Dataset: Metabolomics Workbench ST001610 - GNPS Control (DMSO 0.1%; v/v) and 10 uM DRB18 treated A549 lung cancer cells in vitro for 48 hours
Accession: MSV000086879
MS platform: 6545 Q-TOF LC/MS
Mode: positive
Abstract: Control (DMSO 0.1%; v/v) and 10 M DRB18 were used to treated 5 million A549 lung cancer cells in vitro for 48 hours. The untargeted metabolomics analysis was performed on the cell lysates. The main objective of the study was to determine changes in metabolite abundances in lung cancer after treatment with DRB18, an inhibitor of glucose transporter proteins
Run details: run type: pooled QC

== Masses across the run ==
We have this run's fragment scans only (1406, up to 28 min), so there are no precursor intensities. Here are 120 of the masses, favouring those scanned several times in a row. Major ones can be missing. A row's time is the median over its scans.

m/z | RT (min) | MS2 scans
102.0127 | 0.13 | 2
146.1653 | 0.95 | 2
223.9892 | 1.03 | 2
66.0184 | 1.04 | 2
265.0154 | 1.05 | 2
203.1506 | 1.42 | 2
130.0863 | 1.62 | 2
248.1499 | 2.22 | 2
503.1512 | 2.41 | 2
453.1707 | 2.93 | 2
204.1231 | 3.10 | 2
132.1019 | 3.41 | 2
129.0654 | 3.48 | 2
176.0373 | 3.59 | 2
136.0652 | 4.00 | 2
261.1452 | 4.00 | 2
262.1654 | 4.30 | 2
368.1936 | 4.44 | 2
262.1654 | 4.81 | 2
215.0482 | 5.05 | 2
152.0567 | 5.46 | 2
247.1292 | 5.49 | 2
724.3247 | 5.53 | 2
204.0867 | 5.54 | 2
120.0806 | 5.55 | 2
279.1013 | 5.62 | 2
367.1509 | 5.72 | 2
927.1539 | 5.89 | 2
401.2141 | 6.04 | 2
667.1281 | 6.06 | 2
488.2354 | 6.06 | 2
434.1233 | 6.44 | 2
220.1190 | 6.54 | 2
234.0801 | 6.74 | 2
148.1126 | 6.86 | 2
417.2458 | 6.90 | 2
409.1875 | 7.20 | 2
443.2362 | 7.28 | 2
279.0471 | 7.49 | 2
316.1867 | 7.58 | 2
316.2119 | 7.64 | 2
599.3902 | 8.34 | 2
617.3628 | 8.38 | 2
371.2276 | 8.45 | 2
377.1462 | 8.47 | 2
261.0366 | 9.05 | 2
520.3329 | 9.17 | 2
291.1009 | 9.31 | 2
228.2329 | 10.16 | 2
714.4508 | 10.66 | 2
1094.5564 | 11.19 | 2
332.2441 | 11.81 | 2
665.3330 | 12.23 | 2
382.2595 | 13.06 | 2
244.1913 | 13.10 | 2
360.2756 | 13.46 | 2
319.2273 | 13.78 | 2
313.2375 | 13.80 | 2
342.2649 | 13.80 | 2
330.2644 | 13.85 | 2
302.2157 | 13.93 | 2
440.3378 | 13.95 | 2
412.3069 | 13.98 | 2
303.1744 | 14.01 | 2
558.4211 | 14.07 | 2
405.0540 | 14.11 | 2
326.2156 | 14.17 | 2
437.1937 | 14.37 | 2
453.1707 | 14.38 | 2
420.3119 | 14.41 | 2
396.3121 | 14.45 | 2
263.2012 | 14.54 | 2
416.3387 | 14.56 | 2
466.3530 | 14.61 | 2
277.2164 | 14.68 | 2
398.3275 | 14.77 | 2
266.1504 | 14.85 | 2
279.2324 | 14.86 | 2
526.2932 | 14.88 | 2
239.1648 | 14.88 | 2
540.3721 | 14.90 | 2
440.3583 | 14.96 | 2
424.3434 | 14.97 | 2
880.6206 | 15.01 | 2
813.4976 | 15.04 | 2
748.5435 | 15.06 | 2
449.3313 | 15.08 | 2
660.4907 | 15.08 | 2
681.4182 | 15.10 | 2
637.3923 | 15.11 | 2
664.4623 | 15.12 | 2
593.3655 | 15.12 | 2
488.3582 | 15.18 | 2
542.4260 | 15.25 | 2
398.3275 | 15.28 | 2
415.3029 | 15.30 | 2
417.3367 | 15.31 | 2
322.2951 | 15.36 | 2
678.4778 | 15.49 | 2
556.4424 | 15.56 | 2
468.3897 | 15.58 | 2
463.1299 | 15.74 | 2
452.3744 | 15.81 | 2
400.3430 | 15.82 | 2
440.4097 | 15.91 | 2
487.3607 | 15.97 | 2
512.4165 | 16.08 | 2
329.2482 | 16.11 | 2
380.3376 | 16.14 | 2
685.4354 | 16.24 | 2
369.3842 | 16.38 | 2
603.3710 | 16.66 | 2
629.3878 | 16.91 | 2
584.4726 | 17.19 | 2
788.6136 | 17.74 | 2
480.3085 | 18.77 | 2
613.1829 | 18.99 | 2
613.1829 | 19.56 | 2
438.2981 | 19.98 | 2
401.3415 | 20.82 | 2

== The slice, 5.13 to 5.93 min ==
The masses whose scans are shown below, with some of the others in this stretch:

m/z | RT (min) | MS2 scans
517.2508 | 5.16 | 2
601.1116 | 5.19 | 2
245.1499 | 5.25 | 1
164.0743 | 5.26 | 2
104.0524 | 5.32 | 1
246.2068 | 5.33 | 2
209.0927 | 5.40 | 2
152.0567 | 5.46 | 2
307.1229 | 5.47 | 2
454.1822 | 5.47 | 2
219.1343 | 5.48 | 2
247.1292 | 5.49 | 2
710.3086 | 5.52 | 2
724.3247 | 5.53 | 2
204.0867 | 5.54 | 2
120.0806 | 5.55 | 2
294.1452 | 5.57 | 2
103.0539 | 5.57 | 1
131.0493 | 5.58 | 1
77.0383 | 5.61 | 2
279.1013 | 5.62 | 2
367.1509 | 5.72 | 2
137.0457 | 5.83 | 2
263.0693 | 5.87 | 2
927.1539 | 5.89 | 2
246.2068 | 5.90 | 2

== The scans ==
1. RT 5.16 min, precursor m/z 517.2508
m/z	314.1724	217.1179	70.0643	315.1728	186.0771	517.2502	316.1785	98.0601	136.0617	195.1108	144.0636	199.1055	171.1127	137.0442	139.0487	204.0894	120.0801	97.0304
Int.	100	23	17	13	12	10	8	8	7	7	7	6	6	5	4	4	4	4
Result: Likely formula C22H36N4O10 ([M+H]+, ion C22H37N4O10+). (p = 0.95). Likely class: Polypeptides.
Candidates for C22H36N4O10 [M+H]+, with the chance of each: CC(=O)NC1C(OC(C)C(NC(=O)C2CCCN2C(=O)C2CCCN2)C(=O)O)OC(CO)C(O)C1O (in silico) 0.22; not listed 0.78
Annotated peaks: 70.0643 = C4H8N+; 98.0601 = C5H8NO+; 137.0442 = C4H9O5+; 171.1127 = C8H15N2O2+; 217.1179 = C9H17N2O4+; 314.1724 = C16H26O6+•; 517.2502 = C22H37N4O10+ (precursor)

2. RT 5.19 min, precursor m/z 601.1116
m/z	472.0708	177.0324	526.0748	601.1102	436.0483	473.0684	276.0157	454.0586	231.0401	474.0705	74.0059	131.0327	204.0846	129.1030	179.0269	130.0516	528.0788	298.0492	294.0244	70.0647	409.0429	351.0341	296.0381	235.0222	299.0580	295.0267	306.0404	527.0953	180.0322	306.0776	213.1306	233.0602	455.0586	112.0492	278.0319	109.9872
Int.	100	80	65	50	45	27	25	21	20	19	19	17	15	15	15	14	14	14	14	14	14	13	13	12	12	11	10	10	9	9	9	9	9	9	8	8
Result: Precursor ion composition C32H18FN6O4S+; no structure assigned.
Annotated peaks: 74.0059 = C2H4NS+; 109.9872 = C4NO3+; 179.0269 = C8H7N2OS+; 231.0401 = C11H7N2O4+; 235.0222 = C12H8FO2S+; 278.0319 = C10H5FN5O4+; 299.0580 = C14H8FN4O3+; 527.0953 = C31H16FN4O2S+ loss of CH2N2O2; 601.1102 = C32H18FN6O4S+ (precursor)

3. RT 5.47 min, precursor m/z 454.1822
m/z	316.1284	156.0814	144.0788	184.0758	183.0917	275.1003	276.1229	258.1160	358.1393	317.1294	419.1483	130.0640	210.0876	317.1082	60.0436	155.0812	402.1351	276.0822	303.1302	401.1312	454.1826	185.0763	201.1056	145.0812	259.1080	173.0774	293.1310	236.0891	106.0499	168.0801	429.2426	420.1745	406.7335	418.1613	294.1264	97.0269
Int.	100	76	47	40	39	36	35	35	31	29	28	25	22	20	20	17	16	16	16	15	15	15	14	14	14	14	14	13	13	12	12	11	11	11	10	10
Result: Low-mass fragments fit 155.0812 C7H11N2O2+, 106.0499 C3H8NO3+.

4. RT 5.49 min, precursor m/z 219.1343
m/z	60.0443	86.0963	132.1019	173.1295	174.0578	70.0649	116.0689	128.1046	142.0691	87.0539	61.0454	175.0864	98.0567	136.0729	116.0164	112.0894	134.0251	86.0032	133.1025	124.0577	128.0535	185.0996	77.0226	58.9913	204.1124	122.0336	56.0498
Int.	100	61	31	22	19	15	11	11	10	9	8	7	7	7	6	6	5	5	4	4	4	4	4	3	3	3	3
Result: Likely Serylleucine, CC(C)CC(NC(=O)C(N)CO)C(=O)O or a close isomer (C9H18N2O4, [M+H]+). A better scan would help confirm this. (p = 0.71).
Candidates for C9H18N2O4 [M+H]+, with the chance of each: Serylleucine, CC(C)CC(NC(=O)C(N)CO)C(=O)O 0.47; not listed 0.53
Annotated peaks: 60.0443 = C2H6NO+ loss of C7H13NO3; 70.0649 = C4H8N+ loss of C5H11NO4; 86.0963 = C5H12N+ loss of C4H7NO4; 132.1019 = C6H14NO2+ loss of C3H5NO2

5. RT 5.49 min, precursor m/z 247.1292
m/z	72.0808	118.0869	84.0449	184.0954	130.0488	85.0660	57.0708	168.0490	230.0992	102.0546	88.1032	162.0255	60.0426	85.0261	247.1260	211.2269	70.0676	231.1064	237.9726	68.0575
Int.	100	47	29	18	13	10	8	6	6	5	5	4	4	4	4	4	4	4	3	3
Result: Neutral losses: C5H7NO3 to 118.0869. Low-mass fragments fit 102.0546 C4H8NO2+, 84.0449 C4H6NO+, 72.0808 C4H10N+. Commonly read as 84.0449 (glutamate or glutamine fragment), though other structures fit.

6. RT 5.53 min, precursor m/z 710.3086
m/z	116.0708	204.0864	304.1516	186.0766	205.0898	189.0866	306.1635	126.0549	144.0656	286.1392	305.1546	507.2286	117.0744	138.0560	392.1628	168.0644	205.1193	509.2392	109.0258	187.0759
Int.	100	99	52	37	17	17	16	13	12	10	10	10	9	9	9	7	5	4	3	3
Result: Likely formula C28H47N5O16 ([M+H]+, ion C28H48N5O16+). (p = 0.82).
Annotated peaks: 116.0708 = C5H10NO2+; 126.0549 = C6H8NO2+; 144.0656 = C6H10NO3+; 189.0866 = C7H13N2O4+; 204.0864 = C8H14NO5+; 286.1392 = C12H20N3O5+; 392.1628 = C10H26N5O11+

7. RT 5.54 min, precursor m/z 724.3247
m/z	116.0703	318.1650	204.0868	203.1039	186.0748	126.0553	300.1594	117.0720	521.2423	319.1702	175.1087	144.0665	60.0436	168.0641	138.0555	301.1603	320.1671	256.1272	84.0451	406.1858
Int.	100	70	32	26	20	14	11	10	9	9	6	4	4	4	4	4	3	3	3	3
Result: Low-mass fragments fit 126.0553 C6H8NO2+, 116.0703 C5H10NO2+.

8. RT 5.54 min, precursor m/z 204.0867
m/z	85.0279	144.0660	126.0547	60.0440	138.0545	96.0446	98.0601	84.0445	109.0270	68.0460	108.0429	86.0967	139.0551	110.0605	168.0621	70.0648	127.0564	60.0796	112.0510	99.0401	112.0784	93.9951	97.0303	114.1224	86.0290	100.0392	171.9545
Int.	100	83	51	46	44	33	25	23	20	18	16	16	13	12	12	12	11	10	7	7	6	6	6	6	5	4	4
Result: Ion formula C8H14NO5+; adduct and structure open. (p = 1.00). Likely class: Organooxygen compounds.
Annotated peaks: 60.0440 = C2H6NO+ loss of C6H8O4; 70.0648 = C4H8N+ loss of C4H6O5; 84.0445 = C4H6NO+ loss of C4H8O4; 85.0279 = C4H5O2+ loss of C4H9NO3; 86.0967 = C5H12N+ loss of C3H2O5; 96.0446 = C5H6NO+ loss of C3H8O4; 98.0601 = C5H8NO+ loss of C3H6O4; 100.0392 = C4H6NO2+ loss of C4H8O3; 110.0605 = C6H8NO+ loss of C2H6O4; 126.0547 = C6H8NO2+ loss of C2H6O3; 138.0545 = C7H8NO2+; 144.0660 = C6H10NO3+ loss of C2H4O2

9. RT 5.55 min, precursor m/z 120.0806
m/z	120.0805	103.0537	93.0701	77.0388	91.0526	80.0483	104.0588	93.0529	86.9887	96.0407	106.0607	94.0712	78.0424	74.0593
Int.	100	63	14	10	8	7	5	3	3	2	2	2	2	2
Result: Ion formula C8H10N+; adduct and structure open. Possibly formed in the source. (p = 0.92).
Annotated peaks: 77.0388 = C6H5+ loss of C2H5N; 93.0701 = C7H9+ loss of HCN; 103.0537 = C8H7+ loss of NH3; 120.0805 = C8H10N+ (precursor)

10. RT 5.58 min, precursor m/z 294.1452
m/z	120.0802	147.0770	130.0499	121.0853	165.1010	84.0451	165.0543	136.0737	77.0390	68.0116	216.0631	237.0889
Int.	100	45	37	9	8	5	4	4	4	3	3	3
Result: Level 3: C14H19N3O4 | [M+H]+ | Phe-Gln or isomer | NC(=O)CCC(NC(=O)C(N)Cc1ccccc1)C(=O)O.
Annotated peaks: 84.0451 = C4H6NO+; 120.0802 = C8H10N+ loss of C6H10N2O4; 130.0499 = C5H8NO3+ loss of C9H12N2O; 147.0770 = C5H11N2O3+ loss of C9H9NO

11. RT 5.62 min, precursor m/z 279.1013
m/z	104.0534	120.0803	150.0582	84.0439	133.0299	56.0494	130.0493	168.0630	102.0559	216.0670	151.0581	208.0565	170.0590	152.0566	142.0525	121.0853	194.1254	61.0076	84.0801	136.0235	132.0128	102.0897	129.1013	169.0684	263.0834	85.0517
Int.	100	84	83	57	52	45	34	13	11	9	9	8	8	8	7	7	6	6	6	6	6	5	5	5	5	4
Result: Likely gamma-Glutamylmethionine, CSCCC(NC(=O)CCC(N)C(=O)O)C(=O)O or a close isomer (C10H18N2O5S, [M+H]+). (p = 0.88).
Candidates for C10H18N2O5S [M+H]+, with the chance of each: gamma-Glutamylmethionine, CSCCC(NC(=O)CCC(N)C(=O)O)C(=O)O 0.47; not listed 0.53
Annotated peaks: 56.0494 = C3H6N+; 84.0439 = C4H6NO+ loss of C6H13NO4S; 84.0801 = C5H10N+ loss of C5H9NO5S; 104.0534 = C4H10NS+ loss of C6H9NO5; 120.0803 = C8H10N+; 129.1013 = C6H13N2O+ loss of C4H6O4S; 130.0493 = C5H8NO3+ loss of C5H11NO2S; 136.0235 = C3H6NO5+ loss of C7H13NS; 150.0582 = C5H12NO2S+ loss of C5H7NO3; 151.0581 = C9H11S+

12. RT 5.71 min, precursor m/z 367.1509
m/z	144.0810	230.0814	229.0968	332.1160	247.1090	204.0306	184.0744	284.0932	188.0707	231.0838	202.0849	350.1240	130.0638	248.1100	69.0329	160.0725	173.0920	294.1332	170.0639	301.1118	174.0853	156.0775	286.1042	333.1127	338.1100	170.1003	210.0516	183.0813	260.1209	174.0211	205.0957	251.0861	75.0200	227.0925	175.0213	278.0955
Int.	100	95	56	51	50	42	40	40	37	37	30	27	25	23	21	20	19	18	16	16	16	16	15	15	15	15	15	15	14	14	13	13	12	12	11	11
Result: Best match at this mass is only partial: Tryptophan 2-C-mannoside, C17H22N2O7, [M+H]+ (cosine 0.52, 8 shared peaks). Neutral losses: NH3 to 350.1240. Low-mass fragments fit 173.0920 C7H13N2O3+, 144.0810 C10H10N+.

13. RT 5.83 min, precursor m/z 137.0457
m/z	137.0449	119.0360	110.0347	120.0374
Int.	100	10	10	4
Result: [M+H]+ of C5H4N4O; best candidate, uncertain: Allopurinol, Oc1ncnc2n[nH]cc12. A better scan would help confirm this. (p = 0.54).
Candidates for C5H4N4O [M+H]+, with the chance of each: Allopurinol, Oc1ncnc2n[nH]cc12 0.54; 3H-pyrazolo[4,3-d]pyrimidin-7-ol, Oc1ncnc2c1N=NC2 0.04; not listed 0.42
Annotated peaks: 110.0347 = C4H4N3O+ loss of HCN; 119.0360 = C5H3N4+ loss of H2O; 137.0449 = C5H5N4O+ (precursor)

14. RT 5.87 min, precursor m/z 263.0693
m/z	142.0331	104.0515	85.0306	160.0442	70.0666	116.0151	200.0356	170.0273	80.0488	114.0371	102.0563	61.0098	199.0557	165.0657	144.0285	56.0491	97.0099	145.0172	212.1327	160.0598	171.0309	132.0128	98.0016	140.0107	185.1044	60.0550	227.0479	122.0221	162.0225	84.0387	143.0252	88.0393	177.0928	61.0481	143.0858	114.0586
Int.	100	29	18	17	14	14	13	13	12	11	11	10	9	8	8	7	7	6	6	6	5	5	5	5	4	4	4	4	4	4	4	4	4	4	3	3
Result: Best ion formula, uncertain: C9H15N2O5S+. A better scan would help confirm this.

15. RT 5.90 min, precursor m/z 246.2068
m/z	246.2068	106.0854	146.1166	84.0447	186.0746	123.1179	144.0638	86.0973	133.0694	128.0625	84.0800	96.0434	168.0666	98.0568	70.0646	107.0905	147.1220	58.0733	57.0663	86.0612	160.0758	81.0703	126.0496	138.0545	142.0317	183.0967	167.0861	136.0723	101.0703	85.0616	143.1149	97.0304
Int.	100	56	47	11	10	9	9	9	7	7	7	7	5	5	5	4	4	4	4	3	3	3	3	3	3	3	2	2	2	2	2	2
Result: Ion formula C13H28NO3+; adduct and structure open. (p = 0.94).
Annotated peaks: 70.0646 = C4H8N+ loss of C9H20O3; 81.0703 = C6H9+; 84.0447 = C4H6NO+; 84.0800 = C5H10N+ loss of C8H18O3; 86.0973 = C5H12N+ loss of C8H16O3; 96.0434 = C5H6NO+; 106.0854 = C4H12NO2+ loss of C9H16O; 146.1166 = C7H16NO2+ loss of C6H12O; 246.2068 = C13H28NO3+ (precursor)

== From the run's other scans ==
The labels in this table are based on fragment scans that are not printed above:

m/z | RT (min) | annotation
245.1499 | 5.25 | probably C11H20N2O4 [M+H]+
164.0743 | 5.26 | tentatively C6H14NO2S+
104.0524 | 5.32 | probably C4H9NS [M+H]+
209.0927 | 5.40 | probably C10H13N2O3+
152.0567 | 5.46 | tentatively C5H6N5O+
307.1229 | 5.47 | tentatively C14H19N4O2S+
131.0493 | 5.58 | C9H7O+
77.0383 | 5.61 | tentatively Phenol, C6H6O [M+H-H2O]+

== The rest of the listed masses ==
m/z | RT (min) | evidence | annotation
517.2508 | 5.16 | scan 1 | probably C22H36N4O10 [M+H]+
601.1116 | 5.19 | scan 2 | C32H18FN6O4S+
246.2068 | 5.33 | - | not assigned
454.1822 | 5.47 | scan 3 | not assigned
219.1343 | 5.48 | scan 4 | likely Serylleucine or an isomer, C9H18N2O4 [M+H]+
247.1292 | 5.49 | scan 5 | not assigned
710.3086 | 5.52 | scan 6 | probably C28H47N5O16 [M+H]+
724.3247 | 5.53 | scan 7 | not assigned
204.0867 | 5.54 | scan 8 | C8H14NO5+
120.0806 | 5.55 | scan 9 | probably C8H10N+
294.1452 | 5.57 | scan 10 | tentatively Phe-Gln or an isomer, C14H19N3O4 [M+H]+
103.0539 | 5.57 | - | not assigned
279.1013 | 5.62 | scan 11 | likely gamma-Glutamylmethionine or an isomer, C10H18N2O5S [M+H]+
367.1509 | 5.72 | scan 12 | not assigned
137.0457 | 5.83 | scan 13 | tentatively Allopurinol, C5H4N4O [M+H]+
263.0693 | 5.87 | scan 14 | tentatively C9H15N2O5S+
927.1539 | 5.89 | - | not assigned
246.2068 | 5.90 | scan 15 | C13H28NO3+